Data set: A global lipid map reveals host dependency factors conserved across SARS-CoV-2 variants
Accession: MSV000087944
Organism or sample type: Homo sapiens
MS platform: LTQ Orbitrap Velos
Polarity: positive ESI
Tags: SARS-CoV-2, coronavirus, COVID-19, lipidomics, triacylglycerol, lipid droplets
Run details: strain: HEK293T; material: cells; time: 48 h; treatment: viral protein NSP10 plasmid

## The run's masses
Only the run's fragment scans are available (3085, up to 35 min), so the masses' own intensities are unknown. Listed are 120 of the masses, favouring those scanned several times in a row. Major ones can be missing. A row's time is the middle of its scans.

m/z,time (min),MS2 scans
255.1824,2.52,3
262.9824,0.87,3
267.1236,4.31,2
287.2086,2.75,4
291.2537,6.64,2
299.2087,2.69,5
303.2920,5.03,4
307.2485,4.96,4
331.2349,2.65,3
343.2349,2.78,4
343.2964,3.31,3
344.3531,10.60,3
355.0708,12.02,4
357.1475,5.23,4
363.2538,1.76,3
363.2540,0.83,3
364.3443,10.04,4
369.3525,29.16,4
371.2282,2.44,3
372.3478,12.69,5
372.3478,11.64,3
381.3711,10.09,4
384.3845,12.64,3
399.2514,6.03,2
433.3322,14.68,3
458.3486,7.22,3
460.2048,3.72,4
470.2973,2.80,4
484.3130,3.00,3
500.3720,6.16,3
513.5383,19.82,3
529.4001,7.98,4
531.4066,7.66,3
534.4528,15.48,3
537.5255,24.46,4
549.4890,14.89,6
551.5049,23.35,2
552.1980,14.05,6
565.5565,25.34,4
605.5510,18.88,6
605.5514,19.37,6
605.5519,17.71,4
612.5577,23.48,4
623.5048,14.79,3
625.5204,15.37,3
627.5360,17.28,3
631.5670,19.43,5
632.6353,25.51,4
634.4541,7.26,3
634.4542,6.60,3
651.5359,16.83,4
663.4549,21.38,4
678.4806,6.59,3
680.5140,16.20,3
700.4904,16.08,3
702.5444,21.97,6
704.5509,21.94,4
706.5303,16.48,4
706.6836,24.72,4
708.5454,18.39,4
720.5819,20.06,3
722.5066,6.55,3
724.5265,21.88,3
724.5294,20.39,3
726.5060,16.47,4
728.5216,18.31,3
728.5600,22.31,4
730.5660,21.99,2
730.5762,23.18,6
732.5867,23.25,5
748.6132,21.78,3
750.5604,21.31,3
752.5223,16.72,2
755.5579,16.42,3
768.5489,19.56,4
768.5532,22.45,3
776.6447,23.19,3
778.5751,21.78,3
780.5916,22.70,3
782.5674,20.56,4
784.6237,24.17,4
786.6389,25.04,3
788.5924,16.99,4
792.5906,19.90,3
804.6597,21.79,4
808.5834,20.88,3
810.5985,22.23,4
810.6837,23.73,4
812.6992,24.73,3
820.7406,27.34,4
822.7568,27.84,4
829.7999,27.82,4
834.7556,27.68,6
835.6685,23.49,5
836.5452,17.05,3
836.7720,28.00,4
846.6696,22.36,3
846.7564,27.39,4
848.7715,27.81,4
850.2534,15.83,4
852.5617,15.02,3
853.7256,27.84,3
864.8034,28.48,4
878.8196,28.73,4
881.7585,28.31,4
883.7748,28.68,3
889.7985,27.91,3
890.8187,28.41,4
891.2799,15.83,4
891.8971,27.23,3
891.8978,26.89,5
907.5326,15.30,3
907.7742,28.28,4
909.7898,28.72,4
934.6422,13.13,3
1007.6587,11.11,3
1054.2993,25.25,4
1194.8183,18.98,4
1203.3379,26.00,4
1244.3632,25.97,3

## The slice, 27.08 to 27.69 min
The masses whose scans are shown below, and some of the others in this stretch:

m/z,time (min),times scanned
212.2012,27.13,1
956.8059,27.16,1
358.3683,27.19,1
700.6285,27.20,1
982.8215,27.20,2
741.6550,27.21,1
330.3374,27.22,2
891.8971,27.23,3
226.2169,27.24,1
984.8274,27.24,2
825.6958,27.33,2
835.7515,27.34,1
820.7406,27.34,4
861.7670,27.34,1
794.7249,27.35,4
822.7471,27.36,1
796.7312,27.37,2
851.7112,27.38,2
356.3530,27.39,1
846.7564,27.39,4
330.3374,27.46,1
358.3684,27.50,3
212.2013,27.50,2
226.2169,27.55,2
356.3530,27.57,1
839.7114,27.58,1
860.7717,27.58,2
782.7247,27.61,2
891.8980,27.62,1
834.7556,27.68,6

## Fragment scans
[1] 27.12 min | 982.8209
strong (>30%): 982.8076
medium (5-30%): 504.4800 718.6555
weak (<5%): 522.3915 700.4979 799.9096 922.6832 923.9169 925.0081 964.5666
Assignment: The ion is C58H113NO8P+. Another ion of the same compound would help confirm this.

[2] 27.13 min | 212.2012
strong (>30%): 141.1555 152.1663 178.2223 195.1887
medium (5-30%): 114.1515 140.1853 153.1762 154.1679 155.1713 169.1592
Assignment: Ion formula probably C13H26NO+. Much of the strong signal is not assigned to this ion.

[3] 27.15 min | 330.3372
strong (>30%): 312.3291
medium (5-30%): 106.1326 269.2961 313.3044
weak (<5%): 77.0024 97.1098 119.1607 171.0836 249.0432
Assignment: Ion formula probably C20H44NO2+.

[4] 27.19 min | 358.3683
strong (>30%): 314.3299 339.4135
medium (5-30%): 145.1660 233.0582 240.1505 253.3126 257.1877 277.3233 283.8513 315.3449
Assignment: Ion formula probably C22H48NO2+.

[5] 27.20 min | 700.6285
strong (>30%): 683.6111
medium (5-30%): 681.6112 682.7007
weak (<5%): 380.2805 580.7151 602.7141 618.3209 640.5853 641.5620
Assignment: Ion formula probably C42H86NO4S+.

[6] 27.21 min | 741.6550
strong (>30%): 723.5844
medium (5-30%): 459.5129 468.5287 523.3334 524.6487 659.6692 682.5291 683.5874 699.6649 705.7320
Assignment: Ion formula probably C44H89N2O4S+. Another ion of the same compound would help confirm this.

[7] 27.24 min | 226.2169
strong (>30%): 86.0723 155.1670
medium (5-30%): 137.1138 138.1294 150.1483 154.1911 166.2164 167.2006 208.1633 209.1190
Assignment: Ion formula probably C14H28NO+.

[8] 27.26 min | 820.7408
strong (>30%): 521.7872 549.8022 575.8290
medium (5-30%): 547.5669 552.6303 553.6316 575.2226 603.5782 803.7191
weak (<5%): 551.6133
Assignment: Ion formula probably C51H98NO6+. Much of the strong signal is not assigned to this ion.

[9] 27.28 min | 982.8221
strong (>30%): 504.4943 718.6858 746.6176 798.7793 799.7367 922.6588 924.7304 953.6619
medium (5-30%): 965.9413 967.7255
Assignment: The ion is C58H113NO8P+. Another ion of the same compound would help confirm this.

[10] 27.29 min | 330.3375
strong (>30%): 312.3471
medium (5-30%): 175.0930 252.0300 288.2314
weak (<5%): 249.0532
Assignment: Ion formula probably C20H44NO2+. Much of the strong signal is not assigned to this ion.

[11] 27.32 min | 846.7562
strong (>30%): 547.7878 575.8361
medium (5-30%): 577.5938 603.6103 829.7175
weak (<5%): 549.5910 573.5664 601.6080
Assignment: Ion formula probably C53H100NO6+. A better scan would help confirm this. Much of the strong signal is not assigned to this ion.

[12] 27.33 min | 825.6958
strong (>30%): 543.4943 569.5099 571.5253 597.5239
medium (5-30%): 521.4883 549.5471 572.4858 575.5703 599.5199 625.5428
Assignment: The ion is C51H94NaO6+. A better scan would help confirm this.

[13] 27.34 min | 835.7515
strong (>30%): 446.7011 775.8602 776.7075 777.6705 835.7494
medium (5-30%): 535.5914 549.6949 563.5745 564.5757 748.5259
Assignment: Ion formula probably C51H99N2O6+. Another ion of the same compound would help confirm this.

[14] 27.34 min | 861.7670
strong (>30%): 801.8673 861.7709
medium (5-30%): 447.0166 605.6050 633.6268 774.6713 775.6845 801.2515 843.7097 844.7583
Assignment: Ion formula probably C53H101N2O6+. Another ion of the same compound would help confirm this.

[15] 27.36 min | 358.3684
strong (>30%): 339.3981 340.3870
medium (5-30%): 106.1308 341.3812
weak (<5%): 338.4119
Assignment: Ion formula probably C22H48NO2+. Much of the strong signal is not assigned to this ion.

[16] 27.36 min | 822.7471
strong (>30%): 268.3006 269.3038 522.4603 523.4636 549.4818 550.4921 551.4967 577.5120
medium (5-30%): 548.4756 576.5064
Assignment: The ion is C51H98NO6+. What was isolated is the M+2 isotope of that ion.

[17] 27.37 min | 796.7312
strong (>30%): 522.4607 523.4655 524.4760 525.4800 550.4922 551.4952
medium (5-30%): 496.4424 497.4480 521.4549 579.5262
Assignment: Ion formula probably C49H96NO6+. What was isolated is the M+2 isotope of that ion.

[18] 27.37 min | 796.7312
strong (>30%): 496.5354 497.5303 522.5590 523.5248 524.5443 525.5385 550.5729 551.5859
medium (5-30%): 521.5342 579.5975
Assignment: Ion formula probably C49H96NO6+. What was isolated is the M+2 isotope of that ion.

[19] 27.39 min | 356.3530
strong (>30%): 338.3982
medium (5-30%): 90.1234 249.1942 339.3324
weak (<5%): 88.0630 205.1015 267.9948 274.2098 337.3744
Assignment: The ion is C22H46NO2+. Much of the strong signal is not assigned to this ion.

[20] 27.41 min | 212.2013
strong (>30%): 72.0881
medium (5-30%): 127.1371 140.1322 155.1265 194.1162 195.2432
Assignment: Ion formula probably C13H26NO+. Much of the strong signal is not assigned to this ion.

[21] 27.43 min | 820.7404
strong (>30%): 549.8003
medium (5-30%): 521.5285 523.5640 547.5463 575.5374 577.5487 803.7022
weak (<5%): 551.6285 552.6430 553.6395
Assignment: Ion formula probably C51H98NO6+. A better scan would help confirm this. Much of the strong signal is not assigned to this ion.

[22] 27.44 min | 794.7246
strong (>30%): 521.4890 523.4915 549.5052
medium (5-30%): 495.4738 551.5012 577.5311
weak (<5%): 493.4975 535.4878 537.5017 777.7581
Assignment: Ion formula probably C49H96NO6+.

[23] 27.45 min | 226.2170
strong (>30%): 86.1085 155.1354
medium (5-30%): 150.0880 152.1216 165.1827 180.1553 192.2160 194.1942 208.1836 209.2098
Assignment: Ion formula probably C14H28NO+.

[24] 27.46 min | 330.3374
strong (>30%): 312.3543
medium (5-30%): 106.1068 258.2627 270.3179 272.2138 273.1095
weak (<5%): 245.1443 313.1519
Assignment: Ion formula probably C20H44NO2+. Much of the strong signal is not assigned to this ion.

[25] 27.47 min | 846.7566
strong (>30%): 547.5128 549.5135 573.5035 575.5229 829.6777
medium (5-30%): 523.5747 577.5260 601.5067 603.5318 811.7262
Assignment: Ion formula probably C53H100NO6+.

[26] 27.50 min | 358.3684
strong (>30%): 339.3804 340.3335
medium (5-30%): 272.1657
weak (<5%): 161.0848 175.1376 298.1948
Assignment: Tentatively Butyl stearate, CCCCCCCCCCCCCCCCCC(=O)OCCCC or a related isomer (C22H44O2, [M+NH4]+).
Chance of each structure for C22H44O2 [M+NH4]+: Butyl stearate, CCCCCCCCCCCCCCCCCC(=O)OCCCC, p=0.35; behenic-acid, CCCCCCCCCCCCCCCCCCCCCC(=O)O, p=0.06; Decyl laurate, CCCCCCCCCCCC(=O)OCCCCCCCCCC, p=0.03; other, p=0.56

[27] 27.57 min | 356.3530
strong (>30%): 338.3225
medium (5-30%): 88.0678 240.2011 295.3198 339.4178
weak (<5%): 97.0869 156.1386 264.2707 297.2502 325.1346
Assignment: The ion is C22H46NO2+. Much of the strong signal is not assigned to this ion.

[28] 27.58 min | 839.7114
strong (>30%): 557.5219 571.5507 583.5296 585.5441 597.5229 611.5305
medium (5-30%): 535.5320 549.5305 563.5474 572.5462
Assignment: The ion is C52H96NaO6+. Another ion of the same compound would help confirm this.

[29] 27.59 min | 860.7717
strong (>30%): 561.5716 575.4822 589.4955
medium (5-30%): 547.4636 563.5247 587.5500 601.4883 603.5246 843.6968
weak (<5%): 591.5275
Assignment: Ion formula probably C54H102NO6+. Much of the strong signal is not assigned to this ion.

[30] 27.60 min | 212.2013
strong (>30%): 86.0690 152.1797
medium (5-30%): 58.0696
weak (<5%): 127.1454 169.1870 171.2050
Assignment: Ion formula probably C13H26NO+. A better scan would help confirm this. Much of the strong signal is not assigned to this ion.

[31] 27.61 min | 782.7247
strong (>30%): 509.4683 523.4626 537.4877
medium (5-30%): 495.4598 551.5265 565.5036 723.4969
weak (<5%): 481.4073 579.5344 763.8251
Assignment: The ion is C48H96NO6+.

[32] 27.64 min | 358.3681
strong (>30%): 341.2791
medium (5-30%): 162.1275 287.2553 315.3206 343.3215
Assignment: Ion formula probably C22H48NO2+.

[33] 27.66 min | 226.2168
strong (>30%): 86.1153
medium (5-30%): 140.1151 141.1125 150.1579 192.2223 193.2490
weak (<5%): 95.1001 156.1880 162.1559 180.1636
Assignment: Ion formula probably C14H28NO+. A better scan would help confirm this. Much of the strong signal is not assigned to this ion.

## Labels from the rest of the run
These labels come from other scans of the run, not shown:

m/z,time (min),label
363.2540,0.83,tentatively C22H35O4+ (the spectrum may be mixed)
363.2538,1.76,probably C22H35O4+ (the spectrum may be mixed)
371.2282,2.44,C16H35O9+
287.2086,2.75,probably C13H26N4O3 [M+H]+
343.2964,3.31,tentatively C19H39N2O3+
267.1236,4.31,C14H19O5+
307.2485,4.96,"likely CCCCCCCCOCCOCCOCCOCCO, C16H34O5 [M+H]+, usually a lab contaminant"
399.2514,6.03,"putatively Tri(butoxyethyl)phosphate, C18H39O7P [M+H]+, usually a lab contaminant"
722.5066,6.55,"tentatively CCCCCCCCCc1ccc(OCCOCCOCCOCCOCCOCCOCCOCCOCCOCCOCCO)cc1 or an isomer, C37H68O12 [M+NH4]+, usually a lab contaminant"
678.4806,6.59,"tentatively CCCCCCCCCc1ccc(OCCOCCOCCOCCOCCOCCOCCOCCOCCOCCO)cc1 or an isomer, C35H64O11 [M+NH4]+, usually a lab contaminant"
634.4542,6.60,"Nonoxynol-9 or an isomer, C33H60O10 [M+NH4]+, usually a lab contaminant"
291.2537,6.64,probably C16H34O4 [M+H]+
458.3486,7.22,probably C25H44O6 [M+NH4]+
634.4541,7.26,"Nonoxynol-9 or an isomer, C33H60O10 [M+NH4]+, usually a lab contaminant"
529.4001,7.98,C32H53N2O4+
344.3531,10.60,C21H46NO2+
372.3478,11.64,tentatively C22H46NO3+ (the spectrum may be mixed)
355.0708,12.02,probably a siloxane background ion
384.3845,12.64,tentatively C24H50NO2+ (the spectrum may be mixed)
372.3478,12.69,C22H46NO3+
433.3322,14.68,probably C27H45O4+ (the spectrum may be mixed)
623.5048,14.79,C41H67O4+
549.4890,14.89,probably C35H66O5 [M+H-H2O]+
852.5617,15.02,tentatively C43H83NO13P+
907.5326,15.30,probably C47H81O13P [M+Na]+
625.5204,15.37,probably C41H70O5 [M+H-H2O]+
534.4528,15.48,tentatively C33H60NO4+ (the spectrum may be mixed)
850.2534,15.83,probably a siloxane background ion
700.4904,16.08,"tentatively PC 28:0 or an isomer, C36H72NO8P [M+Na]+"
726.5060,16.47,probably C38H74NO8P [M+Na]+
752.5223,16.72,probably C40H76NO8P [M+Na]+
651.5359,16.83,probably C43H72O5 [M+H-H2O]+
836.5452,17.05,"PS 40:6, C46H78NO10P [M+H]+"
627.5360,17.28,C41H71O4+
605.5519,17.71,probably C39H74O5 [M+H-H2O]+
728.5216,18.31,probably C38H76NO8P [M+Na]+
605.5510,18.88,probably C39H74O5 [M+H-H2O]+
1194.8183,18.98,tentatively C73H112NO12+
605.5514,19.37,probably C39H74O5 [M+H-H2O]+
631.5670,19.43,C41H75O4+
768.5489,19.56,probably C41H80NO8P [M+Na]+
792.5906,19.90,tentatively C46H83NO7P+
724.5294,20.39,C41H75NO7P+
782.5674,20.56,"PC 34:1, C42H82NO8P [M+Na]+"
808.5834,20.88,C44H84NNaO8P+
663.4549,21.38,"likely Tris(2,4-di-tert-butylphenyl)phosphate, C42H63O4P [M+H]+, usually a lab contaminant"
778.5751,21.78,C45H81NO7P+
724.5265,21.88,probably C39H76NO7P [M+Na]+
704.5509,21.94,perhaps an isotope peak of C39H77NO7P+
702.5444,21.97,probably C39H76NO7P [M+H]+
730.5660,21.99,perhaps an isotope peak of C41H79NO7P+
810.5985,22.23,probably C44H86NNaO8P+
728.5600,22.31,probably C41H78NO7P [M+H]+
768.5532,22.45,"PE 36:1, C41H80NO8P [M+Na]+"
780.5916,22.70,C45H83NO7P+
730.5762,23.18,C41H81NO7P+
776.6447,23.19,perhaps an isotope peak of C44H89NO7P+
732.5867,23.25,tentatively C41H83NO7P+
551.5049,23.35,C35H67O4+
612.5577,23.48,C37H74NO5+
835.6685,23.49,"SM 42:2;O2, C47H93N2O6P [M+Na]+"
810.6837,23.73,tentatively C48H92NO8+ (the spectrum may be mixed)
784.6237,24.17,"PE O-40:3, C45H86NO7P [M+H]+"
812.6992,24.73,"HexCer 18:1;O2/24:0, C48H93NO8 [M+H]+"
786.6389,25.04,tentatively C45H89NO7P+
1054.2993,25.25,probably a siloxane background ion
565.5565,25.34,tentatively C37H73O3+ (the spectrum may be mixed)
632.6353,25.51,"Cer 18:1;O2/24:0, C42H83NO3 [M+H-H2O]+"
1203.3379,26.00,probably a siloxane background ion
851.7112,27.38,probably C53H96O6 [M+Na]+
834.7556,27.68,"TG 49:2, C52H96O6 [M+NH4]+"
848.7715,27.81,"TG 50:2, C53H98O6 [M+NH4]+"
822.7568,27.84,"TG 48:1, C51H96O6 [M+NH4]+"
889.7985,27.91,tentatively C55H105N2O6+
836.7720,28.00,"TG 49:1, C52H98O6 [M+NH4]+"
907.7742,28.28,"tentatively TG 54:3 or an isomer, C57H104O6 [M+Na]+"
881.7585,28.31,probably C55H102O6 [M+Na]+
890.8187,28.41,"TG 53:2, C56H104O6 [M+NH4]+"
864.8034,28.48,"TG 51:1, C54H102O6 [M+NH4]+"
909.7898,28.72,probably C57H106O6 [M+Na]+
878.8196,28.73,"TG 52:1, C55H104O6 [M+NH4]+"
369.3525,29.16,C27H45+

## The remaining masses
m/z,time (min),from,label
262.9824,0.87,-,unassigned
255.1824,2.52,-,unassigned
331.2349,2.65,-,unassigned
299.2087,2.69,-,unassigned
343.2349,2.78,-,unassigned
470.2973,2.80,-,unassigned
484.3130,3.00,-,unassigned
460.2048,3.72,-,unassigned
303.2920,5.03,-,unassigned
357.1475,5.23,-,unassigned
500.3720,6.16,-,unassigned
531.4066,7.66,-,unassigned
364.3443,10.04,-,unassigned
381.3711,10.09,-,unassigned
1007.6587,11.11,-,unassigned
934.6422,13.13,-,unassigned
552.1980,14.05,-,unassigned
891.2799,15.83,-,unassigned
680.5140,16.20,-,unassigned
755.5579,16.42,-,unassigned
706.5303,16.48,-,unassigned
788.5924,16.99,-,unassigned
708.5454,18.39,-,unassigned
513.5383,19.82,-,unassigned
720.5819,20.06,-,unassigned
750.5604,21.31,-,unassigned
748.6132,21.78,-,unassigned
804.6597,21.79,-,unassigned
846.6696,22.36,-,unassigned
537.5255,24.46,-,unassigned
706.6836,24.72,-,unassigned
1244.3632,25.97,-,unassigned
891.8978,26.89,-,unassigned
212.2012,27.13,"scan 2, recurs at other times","tentatively C13H26NO+ (the spectrum may be mixed) (perhaps background, or a peak's tail)"
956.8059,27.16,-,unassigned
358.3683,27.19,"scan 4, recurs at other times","tentatively C22H48NO2+ (perhaps background, or a peak's tail)"
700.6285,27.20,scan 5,tentatively C42H86NO4S+
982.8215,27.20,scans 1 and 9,probably C58H113NO8P+
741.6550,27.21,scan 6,tentatively C44H89N2O4S+
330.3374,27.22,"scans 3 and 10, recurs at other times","tentatively C20H44NO2+ (perhaps background, or a peak's tail)"
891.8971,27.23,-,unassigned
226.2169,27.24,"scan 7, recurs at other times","tentatively C14H28NO+ (perhaps background, or a peak's tail)"
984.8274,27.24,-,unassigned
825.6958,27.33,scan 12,probably C51H94NaO6+
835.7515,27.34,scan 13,tentatively C51H99N2O6+
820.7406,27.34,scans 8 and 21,tentatively C51H98NO6+ (the spectrum may be mixed)
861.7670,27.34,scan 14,tentatively C53H101N2O6+
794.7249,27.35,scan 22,tentatively C49H96NO6+
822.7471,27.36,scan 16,perhaps an isotope peak of C51H98NO6+
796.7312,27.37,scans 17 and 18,perhaps an isotope peak of C49H96NO6+
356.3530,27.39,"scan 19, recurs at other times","probably C22H46NO2+ (the spectrum may be mixed) (perhaps background, or a peak's tail)"
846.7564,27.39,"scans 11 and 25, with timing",probably [M+NH4]+ of the molecule that gives 851.7112 (C53H96O6)
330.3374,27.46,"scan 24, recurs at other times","tentatively C20H44NO2+ (the spectrum may be mixed) (perhaps background, or a peak's tail)"
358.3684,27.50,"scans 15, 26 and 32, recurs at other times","tentatively Butyl stearate or an isomer, C22H44O2 [M+NH4]+ (perhaps background, or a peak's tail)"
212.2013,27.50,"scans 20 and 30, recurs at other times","tentatively C13H26NO+ (the spectrum may be mixed) (perhaps background, or a peak's tail)"
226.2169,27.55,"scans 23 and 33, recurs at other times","tentatively C14H28NO+ (perhaps background, or a peak's tail)"
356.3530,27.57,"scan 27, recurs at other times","probably C22H46NO2+ (the spectrum may be mixed) (perhaps background, or a peak's tail)"
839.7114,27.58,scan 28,probably C52H96NaO6+
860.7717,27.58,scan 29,tentatively C54H102NO6+ (the spectrum may be mixed)
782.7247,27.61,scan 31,probably C48H96NO6+
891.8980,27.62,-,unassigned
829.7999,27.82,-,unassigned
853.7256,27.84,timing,probably [M+Na]+ of the molecule that gives 848.7715 (TG 50:2)
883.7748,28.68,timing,probably [M+Na]+ of the molecule that gives 878.8196 (TG 52:1)

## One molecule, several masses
- At 27.38 min, 2 masses probably come from one molecule, C53H96O6: 851.7112 [M+Na]+ and 846.7564 [M+NH4]+.
- At 27.81 min, 2 masses probably come from one molecule, TG 50:2 (C53H98O6): 848.7715 [M+NH4]+ and 853.7256 [M+Na]+.
- At 28.73 min, 2 masses probably come from one molecule, TG 52:1 (C55H104O6): 878.8196 [M+NH4]+ and 883.7748 [M+Na]+.